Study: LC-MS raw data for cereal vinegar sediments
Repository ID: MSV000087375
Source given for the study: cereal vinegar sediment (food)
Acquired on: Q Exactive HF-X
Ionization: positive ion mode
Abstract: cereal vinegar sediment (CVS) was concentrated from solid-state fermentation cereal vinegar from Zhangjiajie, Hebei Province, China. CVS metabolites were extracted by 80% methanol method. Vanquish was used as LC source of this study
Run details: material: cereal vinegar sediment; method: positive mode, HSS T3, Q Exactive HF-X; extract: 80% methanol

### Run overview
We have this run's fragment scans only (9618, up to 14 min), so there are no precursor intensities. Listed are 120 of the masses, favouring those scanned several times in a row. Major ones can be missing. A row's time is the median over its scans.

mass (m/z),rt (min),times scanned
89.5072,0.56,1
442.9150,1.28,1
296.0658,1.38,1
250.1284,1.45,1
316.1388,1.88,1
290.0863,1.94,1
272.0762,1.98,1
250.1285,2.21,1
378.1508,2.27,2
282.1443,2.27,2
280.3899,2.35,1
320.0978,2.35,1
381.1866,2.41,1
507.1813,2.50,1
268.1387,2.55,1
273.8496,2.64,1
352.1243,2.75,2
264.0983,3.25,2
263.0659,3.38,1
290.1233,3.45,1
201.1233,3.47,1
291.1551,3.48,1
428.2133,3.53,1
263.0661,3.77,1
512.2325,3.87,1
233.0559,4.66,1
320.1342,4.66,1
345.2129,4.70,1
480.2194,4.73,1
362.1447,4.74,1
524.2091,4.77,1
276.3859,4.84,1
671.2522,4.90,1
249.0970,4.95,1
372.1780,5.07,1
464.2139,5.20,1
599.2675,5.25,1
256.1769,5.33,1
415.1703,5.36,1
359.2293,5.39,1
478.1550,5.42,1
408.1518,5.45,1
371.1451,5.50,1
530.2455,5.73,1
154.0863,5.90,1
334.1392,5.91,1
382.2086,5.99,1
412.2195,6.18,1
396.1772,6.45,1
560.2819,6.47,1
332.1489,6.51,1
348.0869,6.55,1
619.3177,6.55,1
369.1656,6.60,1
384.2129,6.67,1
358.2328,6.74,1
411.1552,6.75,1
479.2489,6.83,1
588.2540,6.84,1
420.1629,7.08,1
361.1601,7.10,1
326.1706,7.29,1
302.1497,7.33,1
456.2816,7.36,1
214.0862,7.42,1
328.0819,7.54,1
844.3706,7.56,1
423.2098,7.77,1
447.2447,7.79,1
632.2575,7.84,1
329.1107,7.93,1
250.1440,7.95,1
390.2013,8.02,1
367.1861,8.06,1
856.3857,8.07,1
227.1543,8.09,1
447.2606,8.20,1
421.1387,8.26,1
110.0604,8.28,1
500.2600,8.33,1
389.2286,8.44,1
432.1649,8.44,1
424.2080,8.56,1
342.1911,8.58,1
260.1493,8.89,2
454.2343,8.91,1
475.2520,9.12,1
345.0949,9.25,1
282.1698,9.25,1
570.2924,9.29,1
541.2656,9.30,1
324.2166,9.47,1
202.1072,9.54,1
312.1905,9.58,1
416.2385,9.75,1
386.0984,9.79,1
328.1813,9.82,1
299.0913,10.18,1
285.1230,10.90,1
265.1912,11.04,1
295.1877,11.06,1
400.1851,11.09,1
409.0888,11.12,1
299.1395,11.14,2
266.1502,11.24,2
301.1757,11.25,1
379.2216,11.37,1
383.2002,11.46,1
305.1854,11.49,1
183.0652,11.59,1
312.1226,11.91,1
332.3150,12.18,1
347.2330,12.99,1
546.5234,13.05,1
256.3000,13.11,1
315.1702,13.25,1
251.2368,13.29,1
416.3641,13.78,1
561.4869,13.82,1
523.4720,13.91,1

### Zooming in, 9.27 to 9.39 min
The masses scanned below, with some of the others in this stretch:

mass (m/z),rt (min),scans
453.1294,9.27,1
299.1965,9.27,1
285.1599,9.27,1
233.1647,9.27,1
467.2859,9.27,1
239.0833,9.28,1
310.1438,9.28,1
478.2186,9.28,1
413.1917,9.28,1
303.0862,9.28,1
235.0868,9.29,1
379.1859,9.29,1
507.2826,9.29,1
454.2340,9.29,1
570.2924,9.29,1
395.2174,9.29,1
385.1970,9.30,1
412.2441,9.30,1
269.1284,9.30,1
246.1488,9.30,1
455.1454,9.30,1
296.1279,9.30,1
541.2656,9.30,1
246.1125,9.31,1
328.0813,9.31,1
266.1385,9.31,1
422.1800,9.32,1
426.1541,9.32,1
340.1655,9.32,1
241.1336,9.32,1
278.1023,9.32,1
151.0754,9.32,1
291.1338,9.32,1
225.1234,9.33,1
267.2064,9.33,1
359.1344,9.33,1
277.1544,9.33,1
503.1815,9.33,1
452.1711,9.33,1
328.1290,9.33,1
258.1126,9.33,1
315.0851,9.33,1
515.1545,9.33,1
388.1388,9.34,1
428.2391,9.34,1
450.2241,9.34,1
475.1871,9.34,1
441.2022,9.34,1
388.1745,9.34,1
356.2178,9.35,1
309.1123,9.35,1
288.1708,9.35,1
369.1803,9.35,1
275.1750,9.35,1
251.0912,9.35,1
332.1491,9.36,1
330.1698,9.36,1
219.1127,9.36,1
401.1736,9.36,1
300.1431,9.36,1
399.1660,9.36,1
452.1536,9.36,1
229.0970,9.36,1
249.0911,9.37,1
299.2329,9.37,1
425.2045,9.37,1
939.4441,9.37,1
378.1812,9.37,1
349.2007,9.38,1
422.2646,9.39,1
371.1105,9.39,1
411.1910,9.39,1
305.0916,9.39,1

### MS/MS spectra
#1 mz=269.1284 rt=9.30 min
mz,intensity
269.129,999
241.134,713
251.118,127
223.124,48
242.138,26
Ion C16H17N2O2+, likely [M+H]+ of C16H16N2O2; structure open. Confidence 0.84.
Candidates for C16H16N2O2 [M+H]+, with the chance of each:
- 1-butyl-9H-pyrido[3,4-b]indole-3-carboxylic acid, CCCCc1nc(C(=O)O)cc2c1[nH]c1ccccc12 10%
- none of these 90%
Fragment ions:
- 223.124 C15H15N2+
- 241.134 C15H17N2O+
- 251.118 C16H15N2O+
- 269.129 C16H17N2O2+ (precursor)

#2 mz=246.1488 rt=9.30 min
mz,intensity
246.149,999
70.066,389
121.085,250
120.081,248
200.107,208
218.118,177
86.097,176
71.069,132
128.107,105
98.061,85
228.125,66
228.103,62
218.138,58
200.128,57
Ion formula C15H20NO2+; adduct and structure open. Confidence 0.99.
Fragment ions:
- 70.066 C4H8N+
- 86.097 C5H12N+
- 98.061 C5H8NO+
- 120.081 C8H10N+
- 128.107 C7H14NO+
- 200.107 C13H14NO+
- 218.118 C13H16NO2+
- 246.149 C15H20NO2+ (precursor)

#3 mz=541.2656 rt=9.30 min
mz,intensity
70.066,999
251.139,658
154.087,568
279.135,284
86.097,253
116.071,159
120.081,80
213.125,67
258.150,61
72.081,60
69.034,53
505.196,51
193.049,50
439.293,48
Ion C28H37N4O7+, likely [M+H]+ of C28H36N4O7; structure open. Another ion of the same compound would help confirm this. Confidence 0.75.
Fragment ions:
- 69.034 C4H5O+
- 70.066 C4H8N+
- 72.081 C4H10N+
- 86.097 C5H12N+
- 116.071 C5H10NO2+
- 120.081 C8H10N+
- 154.087 C8H12NO2+
- 213.125 C10H17N2O3+
- 251.139 C13H19N2O3+
- 258.150 C16H20NO2+
- 279.135 C14H19N2O4+

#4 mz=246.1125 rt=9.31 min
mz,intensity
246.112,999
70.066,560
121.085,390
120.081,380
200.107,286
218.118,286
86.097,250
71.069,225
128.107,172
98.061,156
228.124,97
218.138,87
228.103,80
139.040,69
Ion formula C14H16NO3+; adduct and structure open. Confidence 1.00.
Fragment ions:
- 70.066 C4H8N+
- 98.061 C5H8NO+
- 120.081 C8H10N+
- 139.040 C7H7O3+
- 200.107 C13H14NO+
- 218.118 C13H16NO2+
- 228.103 C14H14NO2+
- 246.112 C14H16NO3+ (precursor)

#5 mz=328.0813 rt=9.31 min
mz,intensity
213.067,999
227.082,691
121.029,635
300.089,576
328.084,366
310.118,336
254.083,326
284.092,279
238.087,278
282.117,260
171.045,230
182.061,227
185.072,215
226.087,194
Ion formula C17H14NO6+; adduct and structure open. Confidence 0.97.
Fragment ions:
- 121.029 C7H5O2+
- 171.045 C11H7O2+
- 182.061 C12H8NO+
- 226.087 C14H12NO2+
- 238.087 C15H12NO2+
- 254.083 C15H12NO3+
- 284.092 C16H14NO4+
- 300.089 C16H14NO5+
- 328.084 C17H14NO6+ (precursor)

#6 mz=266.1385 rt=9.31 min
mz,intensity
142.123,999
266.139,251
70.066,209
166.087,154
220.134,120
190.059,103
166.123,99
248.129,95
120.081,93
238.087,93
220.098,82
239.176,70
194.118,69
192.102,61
Ion formula C14H20NO4+; adduct and structure open. Confidence 1.00.
Fragment ions:
- 70.066 C4H8N+
- 120.081 C8H10N+
- 142.123 C8H16NO+
- 166.087 C9H12NO2+
- 166.123 C10H16NO+
- 192.102 C11H14NO2+
- 194.118 C11H16NO2+
- 220.098 C12H14NO3+
- 220.134 C13H18NO2+
- 248.129 C14H18NO3+
- 266.139 C14H20NO4+ (precursor)

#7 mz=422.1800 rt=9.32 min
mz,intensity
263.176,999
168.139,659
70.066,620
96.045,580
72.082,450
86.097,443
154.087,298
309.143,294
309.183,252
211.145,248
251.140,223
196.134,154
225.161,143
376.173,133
Low-mass fragments fit 168.139 C10H18NO+, 154.087 C8H12NO2+, 96.045 C5H6NO+, 86.097 C5H12N+, 72.082 C4H10N+, 70.066 C4H8N+. Possible markers: 86.097 (leucine or isoleucine immonium), 70.066 (proline immonium).

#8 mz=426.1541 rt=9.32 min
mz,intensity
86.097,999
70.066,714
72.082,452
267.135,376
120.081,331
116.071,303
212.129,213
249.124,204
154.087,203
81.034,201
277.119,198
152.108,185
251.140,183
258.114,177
Low-mass fragments fit 154.087 C8H12NO2+, 152.108 C9H14NO+, 120.081 C8H10N+, 116.071 C5H10NO2+, 86.097 C5H12N+, 81.034 C5H5O+, 72.082 C4H10N+, 70.066 C4H8N+. Possible markers: 120.081 (phenylalanine immonium), 86.097 (leucine or isoleucine immonium), 70.066 (proline immonium). Tentative formulas, best first: C15H28N3O9S+, score 0.37.

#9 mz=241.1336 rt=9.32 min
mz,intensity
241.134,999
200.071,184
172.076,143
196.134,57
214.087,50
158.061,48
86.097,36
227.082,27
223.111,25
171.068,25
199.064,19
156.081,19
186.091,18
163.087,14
Low-mass fragments fit 156.081 C11H10N+, 86.097 C5H12N+. Possible markers: 86.097 (leucine or isoleucine immonium).

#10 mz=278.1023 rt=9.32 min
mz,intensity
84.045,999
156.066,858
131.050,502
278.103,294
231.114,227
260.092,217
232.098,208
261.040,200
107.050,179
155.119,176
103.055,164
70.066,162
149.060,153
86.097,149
Ion formula C14H16NO5+; adduct and structure open. Confidence 1.00. Class: Carboxylic acids and derivatives.
Fragment ions:
- 70.066 C4H8N+
- 84.045 C4H6NO+
- 103.055 C8H7+
- 107.050 C7H7O+
- 131.050 C9H7O+
- 149.060 C9H9O2+
- 156.066 C7H10NO3+
- 232.098 C13H14NO3+
- 260.092 C14H14NO4+
- 278.103 C14H16NO5+ (precursor)

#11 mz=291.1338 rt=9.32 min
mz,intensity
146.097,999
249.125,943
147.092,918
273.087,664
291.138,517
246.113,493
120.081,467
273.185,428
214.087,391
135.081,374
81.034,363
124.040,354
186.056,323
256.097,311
Ion formula C15H19N2O4+; adduct and structure open. Confidence 1.00.
Fragment ions:
- 81.034 C5H5O+
- 120.081 C8H10N+
- 124.040 C6H6NO2+
- 135.081 C9H11O+
- 146.097 C10H12N+
- 147.092 C9H11N2+
- 186.056 C11H8NO2+
- 214.087 C13H12NO2+
- 246.113 C14H16NO3+
- 249.125 C13H17N2O3+
- 291.138 C15H19N2O4+ (precursor)

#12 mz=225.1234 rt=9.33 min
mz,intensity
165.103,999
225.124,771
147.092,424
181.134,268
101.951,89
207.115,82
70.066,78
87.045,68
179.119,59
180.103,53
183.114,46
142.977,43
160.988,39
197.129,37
Ion C11H17N2O3+, likely [M+H]+ of C11H16N2O3; structure open. Confidence 0.90.
Fragment ions:
- 70.066 C4H8N+
- 87.045 C4H7O2+
- 147.092 C9H11N2+
- 165.103 C9H13N2O+
- 179.119 C10H15N2O+
- 180.103 C10H14NO2+
- 181.134 C10H17N2O+
- 183.114 C9H15N2O2+
- 207.115 C11H15N2O2+
- 225.124 C11H17N2O3+ (precursor)

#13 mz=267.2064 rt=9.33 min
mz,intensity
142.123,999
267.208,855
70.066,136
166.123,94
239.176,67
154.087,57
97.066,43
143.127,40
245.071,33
Ion formula C15H27N2O2+; adduct and structure open. Confidence 0.98.
Fragment ions:
- 70.066 C4H8N+
- 97.066 C6H9O+
- 142.123 C8H16NO+
- 154.087 C8H12NO2+
- 166.123 C10H16NO+
- 239.176 C13H23N2O2+
- 267.208 C15H27N2O2+ (precursor)

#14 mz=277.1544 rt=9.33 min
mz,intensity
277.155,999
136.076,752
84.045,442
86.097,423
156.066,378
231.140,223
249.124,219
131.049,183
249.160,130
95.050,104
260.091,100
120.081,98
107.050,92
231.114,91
Ion formula C15H21N2O3+; adduct and structure open. Confidence 1.00. Class: Carboxylic acids and derivatives.
Fragment ions:
- 84.045 C4H6NO+
- 86.097 C5H12N+
- 95.050 C6H7O+
- 107.050 C7H7O+
- 120.081 C8H10N+
- 131.049 C9H7O+
- 136.076 C8H10NO+
- 156.066 C7H10NO3+
- 231.114 C13H15N2O2+
- 249.124 C13H17N2O3+
- 277.155 C15H21N2O3+ (precursor)

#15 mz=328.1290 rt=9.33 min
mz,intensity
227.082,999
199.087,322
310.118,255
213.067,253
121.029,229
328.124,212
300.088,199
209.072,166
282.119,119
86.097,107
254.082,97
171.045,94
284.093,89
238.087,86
Best ion formula, uncertain: C17H18N3O4+. Confidence 0.72.
Fragment ions:
- 86.097 C5H12N+
- 121.029 C7H5O2+
- 171.045 C11H7O2+
- 199.087 C12H11N2O+
- 209.072 C13H9N2O+
- 213.067 C12H9N2O2+
- 227.082 C13H11N2O2+
- 238.087 C15H12NO2+
- 254.082 C15H12NO3+
- 284.093 C16H14NO4+

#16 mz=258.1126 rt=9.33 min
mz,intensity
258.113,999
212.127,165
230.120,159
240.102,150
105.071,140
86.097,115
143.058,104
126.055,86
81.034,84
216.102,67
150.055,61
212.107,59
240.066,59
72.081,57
Ion formula C15H16NO3+; adduct and structure open. Confidence 1.00.
Fragment ions:
- 72.081 C4H10N+
- 81.034 C5H5O+
- 105.071 C8H9+
- 126.055 C6H8NO2+
- 150.055 C8H8NO2+
- 212.107 C14H14NO+
- 240.102 C15H14NO2+
- 258.113 C15H16NO3+ (precursor)

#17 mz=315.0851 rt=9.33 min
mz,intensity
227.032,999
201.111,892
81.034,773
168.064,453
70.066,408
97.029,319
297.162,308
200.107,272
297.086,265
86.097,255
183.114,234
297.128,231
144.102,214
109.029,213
Low-mass fragments fit 144.102 C7H14NO2+, 109.029 C6H5O2+, 97.029 C5H5O2+, 86.097 C5H12N+, 81.034 C5H5O+, 70.066 C4H8N+. Possible markers: 86.097 (leucine or isoleucine immonium), 70.066 (proline immonium).

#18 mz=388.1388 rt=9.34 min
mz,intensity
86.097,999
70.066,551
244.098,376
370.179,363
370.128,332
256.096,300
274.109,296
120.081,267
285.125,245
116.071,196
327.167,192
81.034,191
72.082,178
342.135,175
Best ion formula, uncertain: C20H22NO7+. Confidence 0.56.
Fragment ions:
- 70.066 C4H8N+
- 72.082 C4H10N+
- 81.034 C5H5O+
- 86.097 C5H12N+
- 116.071 C5H10NO2+
- 120.081 C8H10N+
- 244.098 C14H14NO3+
- 256.096 C12H16O6+•
- 274.109 C15H16NO4+
- 342.135 C19H20NO5+

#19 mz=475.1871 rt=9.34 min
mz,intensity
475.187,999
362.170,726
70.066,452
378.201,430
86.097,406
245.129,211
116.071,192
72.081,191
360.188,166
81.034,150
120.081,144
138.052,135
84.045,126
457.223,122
Low-mass fragments fit 120.081 C8H10N+, 116.071 C5H10NO2+, 86.097 C5H12N+, 84.045 C4H6NO+, 81.034 C5H5O+, 72.081 C4H10N+, 70.066 C4H8N+. Possible markers: 120.081 (phenylalanine immonium), 86.097 (leucine or isoleucine immonium), 84.045 (glutamate or glutamine fragment).

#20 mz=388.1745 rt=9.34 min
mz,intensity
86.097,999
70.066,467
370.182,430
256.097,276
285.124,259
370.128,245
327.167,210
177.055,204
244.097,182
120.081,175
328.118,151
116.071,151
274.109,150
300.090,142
Low-mass fragments fit 120.081 C8H10N+, 116.071 C5H10NO2+, 86.097 C5H12N+, 70.066 C4H8N+. Possible markers: 120.081 (phenylalanine immonium), 86.097 (leucine or isoleucine immonium), 70.066 (proline immonium).

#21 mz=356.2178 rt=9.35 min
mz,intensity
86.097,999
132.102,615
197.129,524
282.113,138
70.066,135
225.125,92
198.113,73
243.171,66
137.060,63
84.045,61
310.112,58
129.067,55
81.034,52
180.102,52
Ion formula C17H30N3O5+; adduct and structure open. Confidence 1.00.
Fragment ions:
- 70.066 C4H8N+
- 81.034 C5H5O+
- 84.045 C4H6NO+
- 86.097 C5H12N+
- 129.067 C5H9N2O2+
- 132.102 C6H14NO2+
- 137.060 C8H9O2+
- 180.102 C10H14NO2+
- 197.129 C10H17N2O2+
- 198.113 C10H16NO3+
- 225.125 C11H17N2O3+
- 243.171 C12H23N2O3+

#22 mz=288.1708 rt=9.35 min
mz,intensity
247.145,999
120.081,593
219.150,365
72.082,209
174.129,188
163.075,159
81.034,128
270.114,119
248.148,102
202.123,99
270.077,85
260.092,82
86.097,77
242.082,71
Best ion formula, uncertain: C16H22N3O2+. Confidence 0.72.
Fragment ions:
- 72.082 C4H10N+
- 81.034 C5H5O+
- 86.097 C5H12N+
- 120.081 C8H10N+
- 163.075 C10H11O2+
- 174.129 C12H16N+
- 202.123 C13H16NO+
- 219.150 C13H19N2O+
- 247.145 C14H19N2O2+

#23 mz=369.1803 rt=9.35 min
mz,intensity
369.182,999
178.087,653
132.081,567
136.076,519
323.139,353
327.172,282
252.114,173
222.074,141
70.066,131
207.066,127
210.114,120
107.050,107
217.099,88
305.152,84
Ion C21H25N2O4+, likely [M+H]+ of C21H24N2O4; structure open. Confidence 0.83.
Fragment ions:
- 70.066 C4H8N+
- 107.050 C7H7O+
- 132.081 C9H10N+
- 136.076 C8H10NO+
- 178.087 C10H12NO2+
- 207.066 C11H11O4+
- 210.114 C11H16NO3+
- 217.099 C12H13N2O2+
- 305.152 C16H21N2O4+
- 323.139 C19H19N2O3+
- 327.172 C19H23N2O3+
- 369.182 C21H25N2O4+ (precursor)

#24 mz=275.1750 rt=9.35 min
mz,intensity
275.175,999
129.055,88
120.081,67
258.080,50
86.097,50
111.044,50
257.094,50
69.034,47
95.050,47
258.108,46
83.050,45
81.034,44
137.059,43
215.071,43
Low-mass fragments fit 120.081 C8H10N+, 111.044 C6H7O2+, 95.050 C6H7O+, 86.097 C5H12N+, 83.050 C5H7O+, 81.034 C5H5O+, 69.034 C4H5O+. Possible markers: 120.081 (phenylalanine immonium), 86.097 (leucine or isoleucine immonium).

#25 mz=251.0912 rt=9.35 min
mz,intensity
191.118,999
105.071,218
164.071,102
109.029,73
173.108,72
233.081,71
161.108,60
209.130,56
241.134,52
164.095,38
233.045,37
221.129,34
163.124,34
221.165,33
Ion formula C13H15O5+; adduct and structure open. Another ion of the same compound would help confirm this.

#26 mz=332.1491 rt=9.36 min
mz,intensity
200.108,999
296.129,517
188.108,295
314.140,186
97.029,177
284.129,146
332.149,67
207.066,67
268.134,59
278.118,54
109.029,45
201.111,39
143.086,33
Ion formula C18H22NO5+; adduct and structure open. Confidence 1.00.
Fragment ions:
- 97.029 C5H5O2+
- 109.029 C6H5O2+
- 188.108 C12H14NO+
- 200.108 C13H14NO+
- 207.066 C11H11O4+
- 268.134 C17H18NO2+
- 278.118 C18H16NO2+
- 284.129 C17H18NO3+
- 296.129 C18H18NO3+
- 314.140 C18H20NO4+
- 332.149 C18H22NO5+ (precursor)

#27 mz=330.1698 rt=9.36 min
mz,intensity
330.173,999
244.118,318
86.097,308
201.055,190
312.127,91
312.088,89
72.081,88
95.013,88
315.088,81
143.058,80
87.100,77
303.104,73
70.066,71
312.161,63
Best ion formula, uncertain: C19H24NO4+. Confidence 0.50.
Fragment ions:
- 70.066 C4H8N+
- 72.081 C4H10N+
- 86.097 C5H12N+
- 95.013 C5H3O2+
- 201.055 C12H9O3+
- 312.161 C19H22NO3+
- 330.173 C19H24NO4+ (precursor)

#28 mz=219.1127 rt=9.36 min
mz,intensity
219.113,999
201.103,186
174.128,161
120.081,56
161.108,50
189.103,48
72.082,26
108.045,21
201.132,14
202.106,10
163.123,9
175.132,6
Ion C12H15N2O2+, likely [M+H]+ of C12H14N2O2; structure open. Confidence 0.77.
Fragment ions:
- 72.082 C4H10N+
- 108.045 C6H6NO+
- 120.081 C8H10N+
- 161.108 C10H13N2+
- 163.123 C10H15N2+
- 189.103 C11H13N2O+
- 201.103 C12H13N2O+
- 219.113 C12H15N2O2+ (precursor)

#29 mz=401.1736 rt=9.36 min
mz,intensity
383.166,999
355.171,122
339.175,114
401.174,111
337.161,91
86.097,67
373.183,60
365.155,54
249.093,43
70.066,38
Losses from the precursor: H2O to 383.166, CH2O2 to 355.171. Tentative formulas, best first: C18H29N2O6S+, score 0.77. Top candidate: [M+H]+ of C18H28N2O6S. If C18H29N2O6S+: assigned product ions: 383.166 C18H27N2O5S+, 365.155 C18H25N2O4S+, 355.171 C17H27N2O4S+, 339.175 C17H27N2O3S+, 337.161 C17H25N2O3S+, 249.093 C17H13O2+, 86.097 C5H12N+.

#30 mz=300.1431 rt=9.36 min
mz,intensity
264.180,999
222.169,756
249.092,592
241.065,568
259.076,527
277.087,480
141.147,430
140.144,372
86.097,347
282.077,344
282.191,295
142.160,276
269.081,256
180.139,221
Low-mass fragments fit 142.160 C9H20N+, 140.144 C9H18N+, 86.097 C5H12N+. Possible markers: 86.097 (leucine or isoleucine immonium).

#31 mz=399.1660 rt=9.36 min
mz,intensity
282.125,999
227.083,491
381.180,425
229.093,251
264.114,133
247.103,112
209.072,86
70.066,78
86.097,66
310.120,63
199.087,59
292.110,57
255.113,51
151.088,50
Ion C20H23N4O5+, likely [M+H]+ of C20H22N4O5; structure open. Confidence 0.76.
Fragment ions:
- 70.066 C4H8N+
- 86.097 C5H12N+
- 151.088 C8H11N2O+
- 199.087 C12H11N2O+
- 209.072 C13H9N2O+
- 227.083 C13H11N2O2+
- 229.093 C8H13N4O4+
- 264.114 C16H14N3O+
- 282.125 C16H16N3O2+
- 292.110 C17H14N3O2+
- 310.120 C17H16N3O3+

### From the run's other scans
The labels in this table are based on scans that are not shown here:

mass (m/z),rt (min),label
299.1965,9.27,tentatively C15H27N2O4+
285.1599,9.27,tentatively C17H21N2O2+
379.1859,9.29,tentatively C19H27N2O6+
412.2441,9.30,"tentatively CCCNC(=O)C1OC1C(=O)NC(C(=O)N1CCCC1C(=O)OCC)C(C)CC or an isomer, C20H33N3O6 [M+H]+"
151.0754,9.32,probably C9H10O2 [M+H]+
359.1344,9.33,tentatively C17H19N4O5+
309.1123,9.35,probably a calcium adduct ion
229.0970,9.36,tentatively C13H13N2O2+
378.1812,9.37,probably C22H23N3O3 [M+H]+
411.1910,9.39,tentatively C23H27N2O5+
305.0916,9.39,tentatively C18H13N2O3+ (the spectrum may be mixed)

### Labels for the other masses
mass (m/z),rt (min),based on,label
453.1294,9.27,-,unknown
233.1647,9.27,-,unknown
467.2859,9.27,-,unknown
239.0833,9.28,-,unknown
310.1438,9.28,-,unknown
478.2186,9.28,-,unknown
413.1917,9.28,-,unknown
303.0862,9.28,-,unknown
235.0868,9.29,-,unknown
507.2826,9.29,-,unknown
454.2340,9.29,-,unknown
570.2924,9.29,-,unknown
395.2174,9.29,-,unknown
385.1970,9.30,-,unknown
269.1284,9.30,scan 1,probably C16H16N2O2 [M+H]+
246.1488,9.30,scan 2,C15H20NO2+
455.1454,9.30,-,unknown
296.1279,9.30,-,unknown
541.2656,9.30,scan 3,probably C28H36N4O7 [M+H]+
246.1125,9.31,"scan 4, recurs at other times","C14H16NO3+ (perhaps background, or a peak's tail)"
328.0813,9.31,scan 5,C17H14NO6+
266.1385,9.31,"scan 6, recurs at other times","C14H20NO4+ (perhaps background, or a peak's tail)"
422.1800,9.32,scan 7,unknown
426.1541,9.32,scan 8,unknown
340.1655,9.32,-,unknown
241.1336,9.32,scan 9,unknown
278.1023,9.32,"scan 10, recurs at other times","C14H16NO5+ (perhaps background, or a peak's tail)"
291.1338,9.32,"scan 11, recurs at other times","C15H19N2O4+ (perhaps background, or a peak's tail)"
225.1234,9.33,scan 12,probably C11H16N2O3 [M+H]+
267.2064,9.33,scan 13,C15H27N2O2+
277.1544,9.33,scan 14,C15H21N2O3+
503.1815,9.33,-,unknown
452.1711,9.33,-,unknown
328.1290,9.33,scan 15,tentatively C17H18N3O4+
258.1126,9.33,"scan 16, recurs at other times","C15H16NO3+ (perhaps background, or a peak's tail)"
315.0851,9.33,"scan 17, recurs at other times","unknown (perhaps background, or a peak's tail)"
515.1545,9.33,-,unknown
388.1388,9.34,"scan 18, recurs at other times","tentatively C20H22NO7+ (perhaps background, or a peak's tail)"
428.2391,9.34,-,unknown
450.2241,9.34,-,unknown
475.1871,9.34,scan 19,unknown
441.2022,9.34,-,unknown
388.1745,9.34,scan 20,unknown
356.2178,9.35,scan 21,C17H30N3O5+
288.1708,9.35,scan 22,tentatively C16H22N3O2+
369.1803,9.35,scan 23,probably C21H24N2O4 [M+H]+
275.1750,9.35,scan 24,unknown
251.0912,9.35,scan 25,probably C13H15O5+
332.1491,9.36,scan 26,C18H22NO5+
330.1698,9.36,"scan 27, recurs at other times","tentatively C19H24NO4+ (perhaps background, or a peak's tail)"
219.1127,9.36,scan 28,probably C12H14N2O2 [M+H]+
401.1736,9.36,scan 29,unknown
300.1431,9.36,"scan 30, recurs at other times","unknown (perhaps background, or a peak's tail)"
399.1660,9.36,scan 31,probably C20H22N4O5 [M+H]+
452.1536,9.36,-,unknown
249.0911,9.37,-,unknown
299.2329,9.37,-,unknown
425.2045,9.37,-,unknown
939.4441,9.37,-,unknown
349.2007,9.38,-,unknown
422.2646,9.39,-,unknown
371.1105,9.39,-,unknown